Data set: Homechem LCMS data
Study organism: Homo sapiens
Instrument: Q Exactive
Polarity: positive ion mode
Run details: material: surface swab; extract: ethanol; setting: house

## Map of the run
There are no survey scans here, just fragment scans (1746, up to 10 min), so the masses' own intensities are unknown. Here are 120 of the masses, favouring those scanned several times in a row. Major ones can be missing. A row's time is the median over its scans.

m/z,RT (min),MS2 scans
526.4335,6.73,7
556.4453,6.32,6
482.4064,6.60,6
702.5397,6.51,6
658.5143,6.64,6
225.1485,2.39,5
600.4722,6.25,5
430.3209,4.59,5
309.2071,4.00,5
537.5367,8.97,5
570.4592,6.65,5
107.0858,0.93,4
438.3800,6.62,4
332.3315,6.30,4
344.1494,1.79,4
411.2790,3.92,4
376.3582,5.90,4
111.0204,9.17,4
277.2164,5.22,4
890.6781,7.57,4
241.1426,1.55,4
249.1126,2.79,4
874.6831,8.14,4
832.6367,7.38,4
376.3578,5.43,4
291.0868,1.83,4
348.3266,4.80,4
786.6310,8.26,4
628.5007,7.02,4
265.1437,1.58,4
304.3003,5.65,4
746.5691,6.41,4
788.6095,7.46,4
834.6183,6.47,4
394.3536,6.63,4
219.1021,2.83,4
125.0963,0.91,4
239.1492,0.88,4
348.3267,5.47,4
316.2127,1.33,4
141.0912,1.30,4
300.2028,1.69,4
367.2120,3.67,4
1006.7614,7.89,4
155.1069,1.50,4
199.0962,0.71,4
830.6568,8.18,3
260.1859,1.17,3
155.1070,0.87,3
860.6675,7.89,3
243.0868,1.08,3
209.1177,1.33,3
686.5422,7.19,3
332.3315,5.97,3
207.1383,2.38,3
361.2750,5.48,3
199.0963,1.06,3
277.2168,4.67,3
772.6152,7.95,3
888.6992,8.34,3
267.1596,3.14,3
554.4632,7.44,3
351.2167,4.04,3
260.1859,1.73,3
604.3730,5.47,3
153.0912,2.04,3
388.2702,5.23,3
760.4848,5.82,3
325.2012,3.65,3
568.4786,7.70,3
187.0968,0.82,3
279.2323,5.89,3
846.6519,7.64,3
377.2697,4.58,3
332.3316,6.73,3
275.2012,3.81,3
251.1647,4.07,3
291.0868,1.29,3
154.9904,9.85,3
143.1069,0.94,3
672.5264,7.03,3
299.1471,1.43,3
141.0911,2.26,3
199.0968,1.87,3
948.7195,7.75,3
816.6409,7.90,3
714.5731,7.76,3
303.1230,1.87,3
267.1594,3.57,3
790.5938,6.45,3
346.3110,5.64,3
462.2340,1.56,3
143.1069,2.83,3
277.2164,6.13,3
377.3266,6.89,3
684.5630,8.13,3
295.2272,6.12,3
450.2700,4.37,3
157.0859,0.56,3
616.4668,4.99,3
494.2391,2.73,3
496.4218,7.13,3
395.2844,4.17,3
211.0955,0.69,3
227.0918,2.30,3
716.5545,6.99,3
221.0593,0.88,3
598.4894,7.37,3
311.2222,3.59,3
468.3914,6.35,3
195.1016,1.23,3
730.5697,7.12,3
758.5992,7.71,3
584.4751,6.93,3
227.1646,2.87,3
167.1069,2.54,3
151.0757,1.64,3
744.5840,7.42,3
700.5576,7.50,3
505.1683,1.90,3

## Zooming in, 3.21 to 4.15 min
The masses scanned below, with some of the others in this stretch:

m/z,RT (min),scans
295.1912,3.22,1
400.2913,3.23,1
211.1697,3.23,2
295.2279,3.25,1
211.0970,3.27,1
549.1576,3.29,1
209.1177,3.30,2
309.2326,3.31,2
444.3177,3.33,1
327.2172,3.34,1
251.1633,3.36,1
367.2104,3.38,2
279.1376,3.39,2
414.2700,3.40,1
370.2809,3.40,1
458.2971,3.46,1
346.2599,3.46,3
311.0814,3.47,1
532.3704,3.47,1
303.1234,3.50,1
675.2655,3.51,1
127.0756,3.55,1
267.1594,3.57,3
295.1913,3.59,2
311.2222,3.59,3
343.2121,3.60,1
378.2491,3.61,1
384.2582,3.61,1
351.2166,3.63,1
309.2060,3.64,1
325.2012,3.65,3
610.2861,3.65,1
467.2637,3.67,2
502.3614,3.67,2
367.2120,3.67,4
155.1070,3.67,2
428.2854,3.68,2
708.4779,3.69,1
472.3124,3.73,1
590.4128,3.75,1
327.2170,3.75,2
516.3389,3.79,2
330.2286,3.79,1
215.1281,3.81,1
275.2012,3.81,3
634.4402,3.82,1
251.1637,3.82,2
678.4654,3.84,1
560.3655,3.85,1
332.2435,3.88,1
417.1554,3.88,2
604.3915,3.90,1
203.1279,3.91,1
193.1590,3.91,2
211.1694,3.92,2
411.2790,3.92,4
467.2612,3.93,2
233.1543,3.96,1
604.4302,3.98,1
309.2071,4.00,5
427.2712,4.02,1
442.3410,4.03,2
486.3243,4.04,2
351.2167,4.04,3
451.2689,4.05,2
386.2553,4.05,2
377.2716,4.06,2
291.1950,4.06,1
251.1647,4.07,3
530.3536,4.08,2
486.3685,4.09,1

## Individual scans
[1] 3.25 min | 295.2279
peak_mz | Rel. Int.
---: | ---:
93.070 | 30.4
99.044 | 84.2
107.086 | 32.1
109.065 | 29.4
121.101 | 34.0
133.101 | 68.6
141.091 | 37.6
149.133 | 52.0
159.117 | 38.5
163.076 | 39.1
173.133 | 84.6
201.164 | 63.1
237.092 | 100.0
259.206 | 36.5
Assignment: C18H31O3+; most likely C18H30O3 as [M+H]+. No structure assigned. Estimated probability 0.89.
Fragment ions:
  m/z 93.070 C7H9+
  m/z 99.044 C5H7O2+
  m/z 107.086 C8H11+
  m/z 109.065 C7H9O+
  m/z 121.101 C9H13+
  m/z 133.101 C10H13+
  m/z 141.091 C8H13O2+
  m/z 149.133 C11H17+
  m/z 159.117 C12H15+
  m/z 201.164 C15H21+
  m/z 259.206 C18H27O+ (2 H2O lost)

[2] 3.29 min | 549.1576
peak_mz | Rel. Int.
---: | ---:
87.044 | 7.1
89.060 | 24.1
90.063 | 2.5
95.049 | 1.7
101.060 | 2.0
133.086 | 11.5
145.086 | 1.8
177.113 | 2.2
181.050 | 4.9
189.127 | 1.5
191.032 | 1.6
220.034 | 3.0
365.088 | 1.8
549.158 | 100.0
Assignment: C24H30NaO13+; most likely C24H30O13 as [M+Na]+. No structure assigned. Estimated probability 0.93. Class: Tannins.
Fragment ions:
  m/z 87.044 C4H7O2+
  m/z 89.060 C4H9O2+
  m/z 95.049 C6H7O+
  m/z 101.060 C5H9O2+
  m/z 133.086 C6H13O3+
  m/z 145.086 C7H13O3+
  m/z 177.113 C8H17O4+
  m/z 181.050 C9H9O4+
  m/z 189.127 C13H17O+
  m/z 191.032 C8H8NaO4+
  m/z 220.034 C9H9NaO5+•
  m/z 365.088 C17H17O9+
  m/z 549.158 precursor

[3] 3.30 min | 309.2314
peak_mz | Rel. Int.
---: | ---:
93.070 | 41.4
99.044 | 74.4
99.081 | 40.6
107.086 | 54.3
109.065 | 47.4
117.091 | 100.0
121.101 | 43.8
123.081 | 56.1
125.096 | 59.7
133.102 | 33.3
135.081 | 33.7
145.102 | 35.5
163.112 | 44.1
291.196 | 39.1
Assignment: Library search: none. No formula scored well. Fragments with one fitting formula: 145.102 C11H13+, 133.102 C10H13+, 121.101 C9H13+, 117.091 C6H13O2+, 109.065 C7H9O+, 107.086 C8H11+, 99.081 C6H11O+, 99.044 C5H7O2+, 93.070 C7H9+.

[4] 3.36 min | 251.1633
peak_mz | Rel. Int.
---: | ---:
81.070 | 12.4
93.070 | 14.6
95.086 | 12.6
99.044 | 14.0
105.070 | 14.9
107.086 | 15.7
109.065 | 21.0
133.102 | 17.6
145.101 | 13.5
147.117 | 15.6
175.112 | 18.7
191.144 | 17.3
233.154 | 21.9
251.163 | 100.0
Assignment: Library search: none. No formula scored well. Fragments with one fitting formula: 147.117 C11H15+, 145.101 C11H13+, 133.102 C10H13+, 109.065 C7H9O+, 107.086 C8H11+, 105.070 C8H9+, 99.044 C5H7O2+, 95.086 C7H11+, 93.070 C7H9+, 81.070 C6H9+.

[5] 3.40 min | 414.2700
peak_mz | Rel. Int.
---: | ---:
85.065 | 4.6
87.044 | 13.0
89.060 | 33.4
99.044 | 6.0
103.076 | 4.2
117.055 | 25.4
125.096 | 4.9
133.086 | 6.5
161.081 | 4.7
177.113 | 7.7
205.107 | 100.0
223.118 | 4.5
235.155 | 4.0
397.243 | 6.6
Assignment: Ion formula probably C18H40NO9+. Estimated probability 0.51.
Fragment ions:
  m/z 85.065 C5H9O+
  m/z 87.044 C4H7O2+
  m/z 89.060 C4H9O2+
  m/z 99.044 C5H7O2+
  m/z 103.076 C5H11O2+
  m/z 117.055 C5H9O3+
  m/z 125.096 C8H13O+
  m/z 133.086 C6H13O3+
  m/z 161.081 C7H13O4+
  m/z 177.113 C8H17O4+
  m/z 205.107 C9H17O5+
  m/z 223.118 C9H19O6+
  m/z 235.155 C11H23O5+
  m/z 397.243 C18H37O9+ (NH3 lost)

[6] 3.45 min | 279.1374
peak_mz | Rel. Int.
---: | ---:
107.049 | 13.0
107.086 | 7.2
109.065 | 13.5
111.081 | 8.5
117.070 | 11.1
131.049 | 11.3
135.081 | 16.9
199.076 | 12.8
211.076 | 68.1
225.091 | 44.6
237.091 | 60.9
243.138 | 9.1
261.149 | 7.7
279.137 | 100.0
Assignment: C19H19O2+; most likely C19H18O2 as [M+H]+. No structure assigned. Estimated probability 0.79.
Fragment ions:
  m/z 107.049 C7H7O+
  m/z 107.086 C8H11+
  m/z 109.065 C7H9O+
  m/z 111.081 C7H11O+
  m/z 117.070 C9H9+
  m/z 131.049 C9H7O+
  m/z 135.081 C9H11O+
  m/z 199.076 C13H11O2+ (C6H8 lost)
  m/z 211.076 C14H11O2+ (C5H8 lost)
  m/z 225.091 C15H13O2+ (C4H6 lost)
  m/z 237.091 C16H13O2+ (C3H6 lost)
  m/z 279.137 precursor
Chance of each structure:
  Oc1ccc2cc1Oc1ccc(cc1)CCC=CC=CC2 as [M+H]+ 0.26
  Oc1ccc2cc1Oc1ccc(cc1)CCC=CC(O)CC2 as [M+H-H2O]+ 0.04
  other 0.70

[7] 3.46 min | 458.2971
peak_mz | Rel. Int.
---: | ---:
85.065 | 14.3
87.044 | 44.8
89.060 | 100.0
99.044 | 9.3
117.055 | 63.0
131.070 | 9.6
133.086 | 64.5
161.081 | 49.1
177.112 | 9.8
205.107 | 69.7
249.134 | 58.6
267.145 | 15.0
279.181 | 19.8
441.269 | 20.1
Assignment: C20H44NO10+; most likely C20H40O10 as [M+NH4]+. No structure assigned. Estimated probability 0.99.
Fragment ions:
  m/z 85.065 C5H9O+
  m/z 87.044 C4H7O2+
  m/z 89.060 C4H9O2+
  m/z 99.044 C5H7O2+
  m/z 117.055 C5H9O3+
  m/z 131.070 C6H11O3+
  m/z 133.086 C6H13O3+
  m/z 161.081 C7H13O4+
  m/z 177.112 C8H17O4+
  m/z 205.107 C9H17O5+
  m/z 249.134 C11H21O6+
  m/z 267.145 C11H23O7+
  m/z 279.181 C13H27O6+
  m/z 441.269 C20H41O10+ (NH3 lost)

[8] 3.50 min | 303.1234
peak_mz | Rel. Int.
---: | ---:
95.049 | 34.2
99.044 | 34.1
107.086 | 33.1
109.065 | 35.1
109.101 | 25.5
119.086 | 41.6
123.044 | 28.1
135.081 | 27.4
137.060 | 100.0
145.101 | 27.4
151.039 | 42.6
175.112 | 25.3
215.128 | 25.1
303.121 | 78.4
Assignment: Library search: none. Ranked ion formulas (unconfirmed): C17H19O5+, score 0.86. If C17H19O5+: assigned product ions: 175.112 C12H15O+, 151.039 C8H7O3+, 145.101 C11H13+, 137.060 C8H9O2+, 135.081 C9H11O+, 123.044 C7H7O2+, 119.086 C9H11+, 109.101 C8H13+, 109.065 C7H9O+, 107.086 C8H11+, 99.044 C5H7O2+, 95.049 C6H7O+.

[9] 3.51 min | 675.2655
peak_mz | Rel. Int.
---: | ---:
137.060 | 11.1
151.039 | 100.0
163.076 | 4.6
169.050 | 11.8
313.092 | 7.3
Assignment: Tentatively COc1cc(CC(CO)C(CO)Cc2ccc(OC3OC(COC(=O)c4ccc(O)c(OC)c4)C(O)C(O)C3O)c(OC)c2)ccc1O or a related isomer (C34H42O14, [M+H]+). Estimated probability 0.52. Class: Lignan glycosides.
Fragment ions:
  m/z 137.060 C8H9O2+
  m/z 151.039 C8H7O3+
  m/z 163.076 C10H11O2+
  m/z 169.050 C8H9O4+
  m/z 313.092 C14H17O8+
Chance of each structure for C34H42O14 [M+H]+:
  COc1cc(CC(CO)C(CO)Cc2ccc(OC3OC(COC(=O)c4ccc(O)c(OC)c4)C(O)C(O)C3O)c(OC)c2)ccc1O 0.41
  other 0.59

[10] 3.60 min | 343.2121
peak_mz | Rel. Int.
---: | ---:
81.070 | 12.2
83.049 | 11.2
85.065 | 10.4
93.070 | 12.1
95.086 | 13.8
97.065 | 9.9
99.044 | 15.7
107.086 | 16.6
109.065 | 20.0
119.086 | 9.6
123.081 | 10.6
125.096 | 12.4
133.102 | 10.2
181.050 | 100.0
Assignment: Ion formula probably C18H31O6+. Estimated probability 0.81.
Fragment ions:
  m/z 81.070 C6H9+
  m/z 83.049 C5H7O+
  m/z 85.065 C5H9O+
  m/z 93.070 C7H9+
  m/z 95.086 C7H11+
  m/z 97.065 C6H9O+
  m/z 99.044 C5H7O2+
  m/z 107.086 C8H11+
  m/z 109.065 C7H9O+
  m/z 119.086 C9H11+
  m/z 123.081 C8H11O+
  m/z 125.096 C8H13O+
  m/z 133.102 C10H13+
  m/z 181.050 C9H9O4+

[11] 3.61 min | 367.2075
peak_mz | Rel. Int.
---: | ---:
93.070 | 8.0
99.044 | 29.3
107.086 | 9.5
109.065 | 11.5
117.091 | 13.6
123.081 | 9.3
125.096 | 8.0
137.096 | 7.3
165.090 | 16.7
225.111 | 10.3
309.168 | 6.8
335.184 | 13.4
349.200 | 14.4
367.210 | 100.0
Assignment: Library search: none. No formula scored well. Fragments with one fitting formula: 137.096 C9H13O+, 125.096 C8H13O+, 123.081 C8H11O+, 117.091 C6H13O2+, 109.065 C7H9O+, 107.086 C8H11+, 99.044 C5H7O2+, 93.070 C7H9+.

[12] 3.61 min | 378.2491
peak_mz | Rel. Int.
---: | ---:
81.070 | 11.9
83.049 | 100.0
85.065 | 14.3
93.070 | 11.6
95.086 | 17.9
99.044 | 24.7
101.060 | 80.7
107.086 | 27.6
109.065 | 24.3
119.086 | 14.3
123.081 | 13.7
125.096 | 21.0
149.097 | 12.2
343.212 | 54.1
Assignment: C18H36NO7+; most likely C18H32O7 as [M+NH4]+. No structure assigned. Estimated probability 0.81.
Fragment ions:
  m/z 81.070 C6H9+
  m/z 83.049 C5H7O+
  m/z 85.065 C5H9O+
  m/z 93.070 C7H9+
  m/z 95.086 C7H11+
  m/z 99.044 C5H7O2+
  m/z 101.060 C5H9O2+
  m/z 107.086 C8H11+
  m/z 109.065 C7H9O+
  m/z 119.086 C9H11+
  m/z 123.081 C8H11O+
  m/z 125.096 C8H13O+
  m/z 149.097 C10H13O+
  m/z 343.212 C18H31O6+ (H2O + NH3 lost)

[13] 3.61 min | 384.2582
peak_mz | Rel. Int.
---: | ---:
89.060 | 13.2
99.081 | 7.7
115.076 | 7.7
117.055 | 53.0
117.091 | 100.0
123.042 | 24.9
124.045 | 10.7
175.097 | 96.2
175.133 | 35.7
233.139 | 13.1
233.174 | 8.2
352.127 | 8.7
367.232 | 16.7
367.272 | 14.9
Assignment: C17H38NO8+; most likely C17H34O8 as [M+NH4]+. No structure assigned. Estimated probability 0.77.
Fragment ions:
  m/z 89.060 C4H9O2+
  m/z 99.081 C6H11O+
  m/z 115.076 C6H11O2+
  m/z 117.055 C5H9O3+
  m/z 117.091 C6H13O2+
  m/z 175.097 C8H15O4+
  m/z 175.133 C9H19O3+
  m/z 233.174 C12H25O4+
  m/z 367.232 C17H35O8+ (NH3 lost)

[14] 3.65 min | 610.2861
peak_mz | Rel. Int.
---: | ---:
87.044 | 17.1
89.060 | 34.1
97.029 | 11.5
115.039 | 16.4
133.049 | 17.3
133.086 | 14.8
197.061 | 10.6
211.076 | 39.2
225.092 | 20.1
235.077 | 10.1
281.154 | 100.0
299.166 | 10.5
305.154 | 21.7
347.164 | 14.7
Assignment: Tentatively Aceroside III, OCC1(O)COC(OCC2OC(OC3CCCCc4ccc(O)c(c4)Oc4ccc(cc4)CC3)C(O)C(O)C2O)C1O or a related isomer (C30H40O12, [M+NH4]+). Estimated probability 0.52.
Fragment ions:
  m/z 87.044 C4H7O2+
  m/z 89.060 C4H9O2+
  m/z 97.029 C5H5O2+
  m/z 115.039 C5H7O3+
  m/z 133.049 C5H9O4+
  m/z 133.086 C6H13O3+
  m/z 197.061 C13H9O2+
  m/z 211.076 C14H11O2+
  m/z 225.092 C15H13O2+
  m/z 235.077 C16H11O2+
  m/z 281.154 C19H21O2+
  m/z 305.154 C21H21O2+
Chance of each structure for C30H40O12 [M+NH4]+:
  Aceroside III, OCC1(O)COC(OCC2OC(OC3CCCCc4ccc(O)c(c4)Oc4ccc(cc4)CC3)C(O)C(O)C2O)C1O 0.34
  OCC1(O)COC(OCC2OC(OC3CCCCc4ccc(O)c(c4)Oc4cccc(c4)CC3)C(O)C(O)C2O)C1O 0.13
  other 0.53

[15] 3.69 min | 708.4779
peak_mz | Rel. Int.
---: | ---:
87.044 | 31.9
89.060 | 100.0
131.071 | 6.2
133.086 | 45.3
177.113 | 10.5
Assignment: C32H70NO15+; most likely C32H66O15 as [M+NH4]+. No structure assigned. Estimated probability 0.84. Class: Organooxygen compounds.
Fragment ions:
  m/z 87.044 C4H7O2+
  m/z 89.060 C4H9O2+
  m/z 131.071 C6H11O3+
  m/z 133.086 C6H13O3+
  m/z 177.113 C8H17O4+

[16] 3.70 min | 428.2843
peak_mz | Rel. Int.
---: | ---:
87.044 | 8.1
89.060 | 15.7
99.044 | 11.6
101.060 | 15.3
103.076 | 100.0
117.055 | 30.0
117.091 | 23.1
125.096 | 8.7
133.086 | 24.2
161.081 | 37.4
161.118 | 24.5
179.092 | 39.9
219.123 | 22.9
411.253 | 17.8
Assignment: Ion formula probably C19H42NO9+. A better scan would help confirm this. Estimated probability 0.64.
Fragment ions:
  m/z 87.044 C4H7O2+
  m/z 89.060 C4H9O2+
  m/z 99.044 C5H7O2+
  m/z 101.060 C5H9O2+
  m/z 103.076 C5H11O2+
  m/z 117.055 C5H9O3+
  m/z 117.091 C6H13O2+
  m/z 125.096 C8H13O+
  m/z 133.086 C6H13O3+
  m/z 161.081 C7H13O4+
  m/z 161.118 C8H17O3+
  m/z 179.092 C7H15O5+
  m/z 219.123 C10H19O5+

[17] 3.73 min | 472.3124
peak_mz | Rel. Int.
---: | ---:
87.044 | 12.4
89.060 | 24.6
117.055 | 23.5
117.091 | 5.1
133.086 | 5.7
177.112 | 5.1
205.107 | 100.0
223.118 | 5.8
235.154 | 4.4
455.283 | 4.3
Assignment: C21H46NO10+; most likely C21H42O10 as [M+NH4]+. No structure assigned. Estimated probability 0.98.
Fragment ions:
  m/z 87.044 C4H7O2+
  m/z 89.060 C4H9O2+
  m/z 117.055 C5H9O3+
  m/z 117.091 C6H13O2+
  m/z 133.086 C6H13O3+
  m/z 177.112 C8H17O4+
  m/z 205.107 C9H17O5+
  m/z 223.118 C9H19O6+
  m/z 235.154 C11H23O5+

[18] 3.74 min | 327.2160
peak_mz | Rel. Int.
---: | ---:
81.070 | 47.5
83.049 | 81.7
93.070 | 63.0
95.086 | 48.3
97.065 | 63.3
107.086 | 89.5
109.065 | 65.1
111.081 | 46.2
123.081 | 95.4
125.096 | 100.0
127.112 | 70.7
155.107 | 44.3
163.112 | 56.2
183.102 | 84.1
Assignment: C18H31O5+; most likely C18H30O5 as [M+H]+. No structure assigned. Estimated probability 0.77.
Fragment ions:
  m/z 81.070 C6H9+
  m/z 83.049 C5H7O+
  m/z 93.070 C7H9+
  m/z 95.086 C7H11+
  m/z 97.065 C6H9O+
  m/z 107.086 C8H11+
  m/z 109.065 C7H9O+
  m/z 111.081 C7H11O+
  m/z 123.081 C8H11O+
  m/z 125.096 C8H13O+
  m/z 127.112 C8H15O+
  m/z 155.107 C9H15O2+
  m/z 163.112 C11H15O+
  m/z 183.102 C10H15O3+

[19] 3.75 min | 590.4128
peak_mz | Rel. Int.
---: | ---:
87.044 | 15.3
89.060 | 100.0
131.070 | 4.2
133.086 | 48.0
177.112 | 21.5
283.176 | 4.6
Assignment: C27H60NO12+; most likely C27H56O12 as [M+NH4]+. No structure assigned. Estimated probability 0.77. Class: Organooxygen compounds.
Fragment ions:
  m/z 87.044 C4H7O2+
  m/z 89.060 C4H9O2+
  m/z 131.070 C6H11O3+
  m/z 133.086 C6H13O3+
  m/z 177.112 C8H17O4+
  m/z 283.176 C12H27O7+
Chance of each structure for C27H56O12 [M+NH4]+:
  CC(CO)OCC(C)OCC(C)OCC(C)OCC(C)OCCOCCOCCOCCOCCOCCO (in silico) 0.13
  CCC(C)COCCOCCOCCOCCOCCOCCOCCOCCOCCOCCOCCO 0.07
  CCCCCOCCOCCOCCOCCOCCOCCOCCOCCOCCOCCOCCO 0.03
  other 0.77

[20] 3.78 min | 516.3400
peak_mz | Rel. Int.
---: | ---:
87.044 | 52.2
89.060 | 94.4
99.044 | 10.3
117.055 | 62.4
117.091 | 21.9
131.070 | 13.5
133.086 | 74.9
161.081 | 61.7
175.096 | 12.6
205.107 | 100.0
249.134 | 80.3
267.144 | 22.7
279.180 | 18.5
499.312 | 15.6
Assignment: C23H50NO11+; most likely C23H46O11 as [M+NH4]+. No structure assigned. Estimated probability 0.97. Class: Carboxylic acids and derivatives.
Fragment ions:
  m/z 87.044 C4H7O2+
  m/z 89.060 C4H9O2+
  m/z 99.044 C5H7O2+
  m/z 117.055 C5H9O3+
  m/z 117.091 C6H13O2+
  m/z 131.070 C6H11O3+
  m/z 133.086 C6H13O3+
  m/z 161.081 C7H13O4+
  m/z 175.096 C8H15O4+
  m/z 205.107 C9H17O5+
  m/z 249.134 C11H21O6+
  m/z 267.144 C11H23O7+
  m/z 279.180 C13H27O6+
  m/z 499.312 C23H47O11+ (NH3 lost)
Chance of each structure for C23H46O11 [M+NH4]+:
  CC(C)(C)OC(=O)CCOCCOCCOCCOCCOCCOCCOCCOCCO 0.24
  C=CCOCCOCCOCCOCCOCCOCCOCCOCCOCCOCCO 0.04
  other 0.72

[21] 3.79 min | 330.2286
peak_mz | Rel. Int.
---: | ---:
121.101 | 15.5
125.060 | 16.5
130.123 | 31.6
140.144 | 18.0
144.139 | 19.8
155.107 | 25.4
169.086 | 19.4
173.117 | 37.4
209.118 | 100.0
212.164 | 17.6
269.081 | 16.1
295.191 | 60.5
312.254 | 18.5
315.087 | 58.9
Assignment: Ion formula probably C17H32NO5+. A better scan would help confirm this. Estimated probability 0.89.
Fragment ions:
  m/z 121.101 C9H13+
  m/z 125.060 C7H9O2+
  m/z 155.107 C9H15O2+
  m/z 169.086 C9H13O3+
  m/z 173.117 C9H17O3+
  m/z 212.164 C12H22NO2+
  m/z 295.191 C17H27O4+ (H2O + NH3 lost)

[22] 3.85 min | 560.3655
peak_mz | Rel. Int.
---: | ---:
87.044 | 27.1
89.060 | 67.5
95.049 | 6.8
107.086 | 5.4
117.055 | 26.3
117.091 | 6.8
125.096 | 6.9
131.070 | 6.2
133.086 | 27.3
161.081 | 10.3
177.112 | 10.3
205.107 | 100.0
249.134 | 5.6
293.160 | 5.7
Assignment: C25H54NO12+; most likely C25H50O12 as [M+NH4]+. No structure assigned. Estimated probability 0.98.
Fragment ions:
  m/z 87.044 C4H7O2+
  m/z 89.060 C4H9O2+
  m/z 95.049 C6H7O+
  m/z 107.086 C8H11+
  m/z 117.055 C5H9O3+
  m/z 117.091 C6H13O2+
  m/z 125.096 C8H13O+
  m/z 131.070 C6H11O3+
  m/z 133.086 C6H13O3+
  m/z 161.081 C7H13O4+
  m/z 177.112 C8H17O4+
  m/z 205.107 C9H17O5+
  m/z 249.134 C11H21O6+
  m/z 293.160 C13H25O7+
Chance of each structure for C25H50O12 [M+NH4]+:
  CC(C)(C)OC(=O)CCOCCOCCOCCOCCOCCOCCOCCOCCOCCO 0.08
  COC(=O)CCOCCOCCOCCOCCOCCOCCOCCOCCOCCOC(C)C 0.05
  CCCCOCCOCCOCCOCCOCCOCCOCCOCCOCCOCC(=O)OC 0.04
  C=CCOCCOCCOCCOCCOCCOCCOCCOCCOCCOCCOCCO 0.03
  other 0.80

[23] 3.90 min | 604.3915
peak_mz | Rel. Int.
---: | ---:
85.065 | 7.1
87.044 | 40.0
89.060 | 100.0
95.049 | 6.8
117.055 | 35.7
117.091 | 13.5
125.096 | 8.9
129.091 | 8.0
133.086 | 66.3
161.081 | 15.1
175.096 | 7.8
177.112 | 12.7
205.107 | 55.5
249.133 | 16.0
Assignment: C27H58NO13+; most likely C27H54O13 as [M+NH4]+. No structure assigned. Estimated probability 0.99.
Fragment ions:
  m/z 85.065 C5H9O+
  m/z 87.044 C4H7O2+
  m/z 89.060 C4H9O2+
  m/z 95.049 C6H7O+
  m/z 117.055 C5H9O3+
  m/z 117.091 C6H13O2+
  m/z 125.096 C8H13O+
  m/z 129.091 C7H13O2+
  m/z 133.086 C6H13O3+
  m/z 161.081 C7H13O4+
  m/z 175.096 C8H15O4+
  m/z 177.112 C8H17O4+
  m/z 205.107 C9H17O5+
  m/z 249.133 C11H21O6+
Chance of each structure for C27H54O13 [M+NH4]+:
  CC(C)(C)OC(=O)CCOCCOCCOCCOCCOCCOCCOCCOCCOCCOCCO 0.13
  COC(=O)CCOCCOCCOCCOCCOCCOCCOCCOCCOCCOCCOC(C)C 0.06
  other 0.81

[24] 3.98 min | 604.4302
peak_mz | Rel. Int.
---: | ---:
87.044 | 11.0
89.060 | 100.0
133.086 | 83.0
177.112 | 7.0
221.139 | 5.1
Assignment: C28H62NO12+; most likely C28H58O12 as [M+NH4]+. No structure assigned. Estimated probability 0.93. Class: Organooxygen compounds.
Fragment ions:
  m/z 87.044 C4H7O2+
  m/z 89.060 C4H9O2+
  m/z 133.086 C6H13O3+
  m/z 177.112 C8H17O4+
  m/z 221.139 C10H21O5+
Chance of each structure for C28H58O12 [M+NH4]+:
  CC(CO)OCC(C)OCC(C)OCC(C)OCC(C)OCC(C)OCCOCCOCCOCCOCCO (in silico) 0.09
  CC(O)COC(C)COC(C)COC(C)COC(C)COC(C)COCCOCCOCCOCCOCCO (in silico) 0.04
  other 0.87

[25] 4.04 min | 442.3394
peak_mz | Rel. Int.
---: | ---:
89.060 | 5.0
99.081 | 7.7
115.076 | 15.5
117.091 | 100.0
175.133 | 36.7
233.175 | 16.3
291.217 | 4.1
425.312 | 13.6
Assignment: Likely PPG (7), CC(O)COC(C)COC(C)COC(C)COC(C)COC(C)COC(C)CO (C21H44O8, [M+NH4]+). Estimated probability 0.76. Class: Organooxygen compounds.
Fragment ions:
  m/z 89.060 C4H9O2+ from *COC(C)CO
  m/z 99.081 C6H11O+
  m/z 115.076 C6H11O2+
  m/z 117.091 C6H13O2+
  m/z 175.133 C9H19O3+
  m/z 233.175 C12H25O4+
  m/z 425.312 C21H45O8+ (NH3 lost)
Chance of each structure for C21H44O8 [M+NH4]+:
  PPG (7), CC(O)COC(C)COC(C)COC(C)COC(C)COC(C)COC(C)CO 0.76
  CC(O)COCC(C)OCC(C)OCC(C)OCC(C)OCC(C)OCC(C)O 0.04
  other 0.20

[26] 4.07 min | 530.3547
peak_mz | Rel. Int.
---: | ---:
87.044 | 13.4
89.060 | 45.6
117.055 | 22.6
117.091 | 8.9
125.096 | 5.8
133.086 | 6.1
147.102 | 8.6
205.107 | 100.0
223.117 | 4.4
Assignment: C24H52NO11+; most likely C24H48O11 as [M+NH4]+. No structure assigned. Estimated probability 0.85.
Fragment ions:
  m/z 87.044 C4H7O2+
  m/z 89.060 C4H9O2+
  m/z 117.055 C5H9O3+
  m/z 117.091 C6H13O2+
  m/z 125.096 C8H13O+
  m/z 133.086 C6H13O3+
  m/z 147.102 C7H15O3+
  m/z 205.107 C9H17O5+
  m/z 223.117 C9H19O6+

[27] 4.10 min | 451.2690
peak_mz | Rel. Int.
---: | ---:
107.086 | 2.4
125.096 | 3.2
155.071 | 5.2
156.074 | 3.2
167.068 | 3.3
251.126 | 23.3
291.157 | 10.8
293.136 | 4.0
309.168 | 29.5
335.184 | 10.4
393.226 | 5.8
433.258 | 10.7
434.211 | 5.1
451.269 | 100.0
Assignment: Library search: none. No formula scored well. Losses from the precursor: H2O to 433.258. Fragments with one fitting formula: 155.071 C8H11O3+, 125.096 C8H13O+, 107.086 C8H11+.

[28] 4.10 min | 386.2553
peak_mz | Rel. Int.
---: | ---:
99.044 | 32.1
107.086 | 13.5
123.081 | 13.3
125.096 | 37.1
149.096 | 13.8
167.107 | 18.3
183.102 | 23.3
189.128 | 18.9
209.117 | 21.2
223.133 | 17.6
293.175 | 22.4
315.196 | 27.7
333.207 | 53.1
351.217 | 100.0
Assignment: Ion formula probably C20H36NO6+. Estimated probability 0.85.
Fragment ions:
  m/z 99.044 C5H7O2+
  m/z 107.086 C8H11+
  m/z 123.081 C8H11O+
  m/z 125.096 C8H13O+
  m/z 149.096 C10H13O+
  m/z 167.107 C10H15O2+
  m/z 183.102 C10H15O3+
  m/z 189.128 C13H17O+
  m/z 209.117 C12H17O3+
  m/z 223.133 C13H19O3+
  m/z 293.175 C17H25O4+
  m/z 315.196 C20H27O3+
  m/z 333.207 C20H29O4+ (2 H2O + NH3 lost)
  m/z 351.217 C20H31O5+ (H2O + NH3 lost)

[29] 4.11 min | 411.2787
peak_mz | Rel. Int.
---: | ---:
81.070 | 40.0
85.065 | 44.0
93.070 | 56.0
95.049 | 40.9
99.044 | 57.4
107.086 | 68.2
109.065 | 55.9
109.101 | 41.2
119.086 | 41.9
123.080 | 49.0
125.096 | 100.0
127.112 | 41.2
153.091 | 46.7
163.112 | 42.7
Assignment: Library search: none. No formula scored well. Fragments with one fitting formula: 163.112 C11H15O+, 153.091 C9H13O2+, 127.112 C8H15O+, 125.096 C8H13O+, 123.080 C8H11O+, 119.086 C9H11+, 109.101 C8H13+, 109.065 C7H9O+, 107.086 C8H11+, 99.044 C5H7O2+, 95.049 C6H7O+, 93.070 C7H9+, 85.065 C5H9O+, 81.070 C6H9+.

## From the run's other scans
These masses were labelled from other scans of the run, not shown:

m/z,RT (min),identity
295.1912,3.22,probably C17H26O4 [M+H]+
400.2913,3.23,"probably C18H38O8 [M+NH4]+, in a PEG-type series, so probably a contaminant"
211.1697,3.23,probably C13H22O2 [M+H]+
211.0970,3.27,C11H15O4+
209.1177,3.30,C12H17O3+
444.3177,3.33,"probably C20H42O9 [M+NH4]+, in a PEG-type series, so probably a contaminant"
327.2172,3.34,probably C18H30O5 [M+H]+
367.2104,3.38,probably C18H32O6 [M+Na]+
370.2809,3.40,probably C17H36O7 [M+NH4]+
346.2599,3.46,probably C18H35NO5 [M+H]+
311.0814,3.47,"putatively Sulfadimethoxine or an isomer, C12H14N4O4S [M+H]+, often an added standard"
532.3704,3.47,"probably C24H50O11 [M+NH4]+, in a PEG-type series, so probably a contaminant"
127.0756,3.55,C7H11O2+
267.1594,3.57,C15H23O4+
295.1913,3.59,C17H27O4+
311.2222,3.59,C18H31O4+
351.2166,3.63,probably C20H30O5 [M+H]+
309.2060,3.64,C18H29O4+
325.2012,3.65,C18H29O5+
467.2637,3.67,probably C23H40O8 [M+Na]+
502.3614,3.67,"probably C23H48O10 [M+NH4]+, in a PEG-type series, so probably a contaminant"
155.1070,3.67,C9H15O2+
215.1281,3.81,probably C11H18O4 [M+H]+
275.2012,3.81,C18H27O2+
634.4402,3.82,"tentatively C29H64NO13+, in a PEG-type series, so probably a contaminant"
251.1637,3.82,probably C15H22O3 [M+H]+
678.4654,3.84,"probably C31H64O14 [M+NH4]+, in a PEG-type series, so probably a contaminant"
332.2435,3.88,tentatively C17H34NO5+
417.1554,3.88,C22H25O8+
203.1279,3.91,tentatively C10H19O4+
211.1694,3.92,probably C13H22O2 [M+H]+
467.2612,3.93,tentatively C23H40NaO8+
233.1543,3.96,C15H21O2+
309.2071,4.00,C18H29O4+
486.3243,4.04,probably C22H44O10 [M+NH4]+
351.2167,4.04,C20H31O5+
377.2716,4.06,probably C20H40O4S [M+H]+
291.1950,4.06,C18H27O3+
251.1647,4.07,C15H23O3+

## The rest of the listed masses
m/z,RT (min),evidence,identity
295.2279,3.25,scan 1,probably C18H30O3 [M+H]+
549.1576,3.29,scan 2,probably C24H30O13 [M+Na]+
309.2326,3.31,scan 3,unassigned
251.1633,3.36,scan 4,unassigned
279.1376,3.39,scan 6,probably C19H18O2 [M+H]+
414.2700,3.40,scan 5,tentatively C18H40NO9+
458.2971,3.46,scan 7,probably C20H40O10 [M+NH4]+
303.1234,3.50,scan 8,unassigned
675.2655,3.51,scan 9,"tentatively COc1cc(CC(CO)C(CO)Cc2ccc(OC3OC(COC(=O)c4ccc(O)c(OC)c4)C(O)C(O)C3O)c(OC)c2)ccc1O or an isomer, C34H42O14 [M+H]+"
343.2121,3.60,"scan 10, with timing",probably [M+H-H2O]+ of the molecule that gives 378.2491 (C18H32O7)
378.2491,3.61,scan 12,probably C18H32O7 [M+NH4]+
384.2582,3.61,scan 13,"probably C17H34O8 [M+NH4]+, in a PEG-type series, so probably a contaminant"
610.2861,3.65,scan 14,"tentatively Aceroside III or an isomer, C30H40O12 [M+NH4]+"
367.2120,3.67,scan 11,unassigned
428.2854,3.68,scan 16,"tentatively C19H42NO9+, in a PEG-type series, so probably a contaminant"
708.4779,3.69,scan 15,"probably C32H66O15 [M+NH4]+, in a PEG-type series, so probably a contaminant"
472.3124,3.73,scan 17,"probably C21H42O10 [M+NH4]+, in a PEG-type series, so probably a contaminant"
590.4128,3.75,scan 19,"probably C27H56O12 [M+NH4]+, in a PEG-type series, so probably a contaminant"
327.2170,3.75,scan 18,probably C18H30O5 [M+H]+
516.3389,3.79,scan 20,"probably C23H46O11 [M+NH4]+, in a PEG-type series, so probably a contaminant"
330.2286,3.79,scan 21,tentatively C17H32NO5+
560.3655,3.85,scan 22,"probably C25H50O12 [M+NH4]+, in a PEG-type series, so probably a contaminant"
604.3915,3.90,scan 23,"probably C27H54O13 [M+NH4]+, in a PEG-type series, so probably a contaminant"
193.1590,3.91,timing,probably [M+H-H2O]+ of the molecule that gives 211.1694 (C13H22O2)
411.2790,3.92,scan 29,unassigned
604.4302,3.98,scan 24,"probably C28H58O12 [M+NH4]+, in a PEG-type series, so probably a contaminant"
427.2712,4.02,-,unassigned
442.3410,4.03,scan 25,"likely PPG (7), C21H44O8 [M+NH4]+, usually a lab contaminant"
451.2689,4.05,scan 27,unassigned
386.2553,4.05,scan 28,tentatively C20H36NO6+
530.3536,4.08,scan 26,probably C24H48O11 [M+NH4]+
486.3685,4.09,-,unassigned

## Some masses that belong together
- At 3.61 min, 2 masses probably come from one molecule, C18H32O7: 378.2491 [M+NH4]+ and 343.2121 [M+H-H2O]+.
- At 3.92 min, 2 masses probably come from one molecule, C13H22O2: 211.1694 [M+H]+ and 193.1590 [M+H-H2O]+.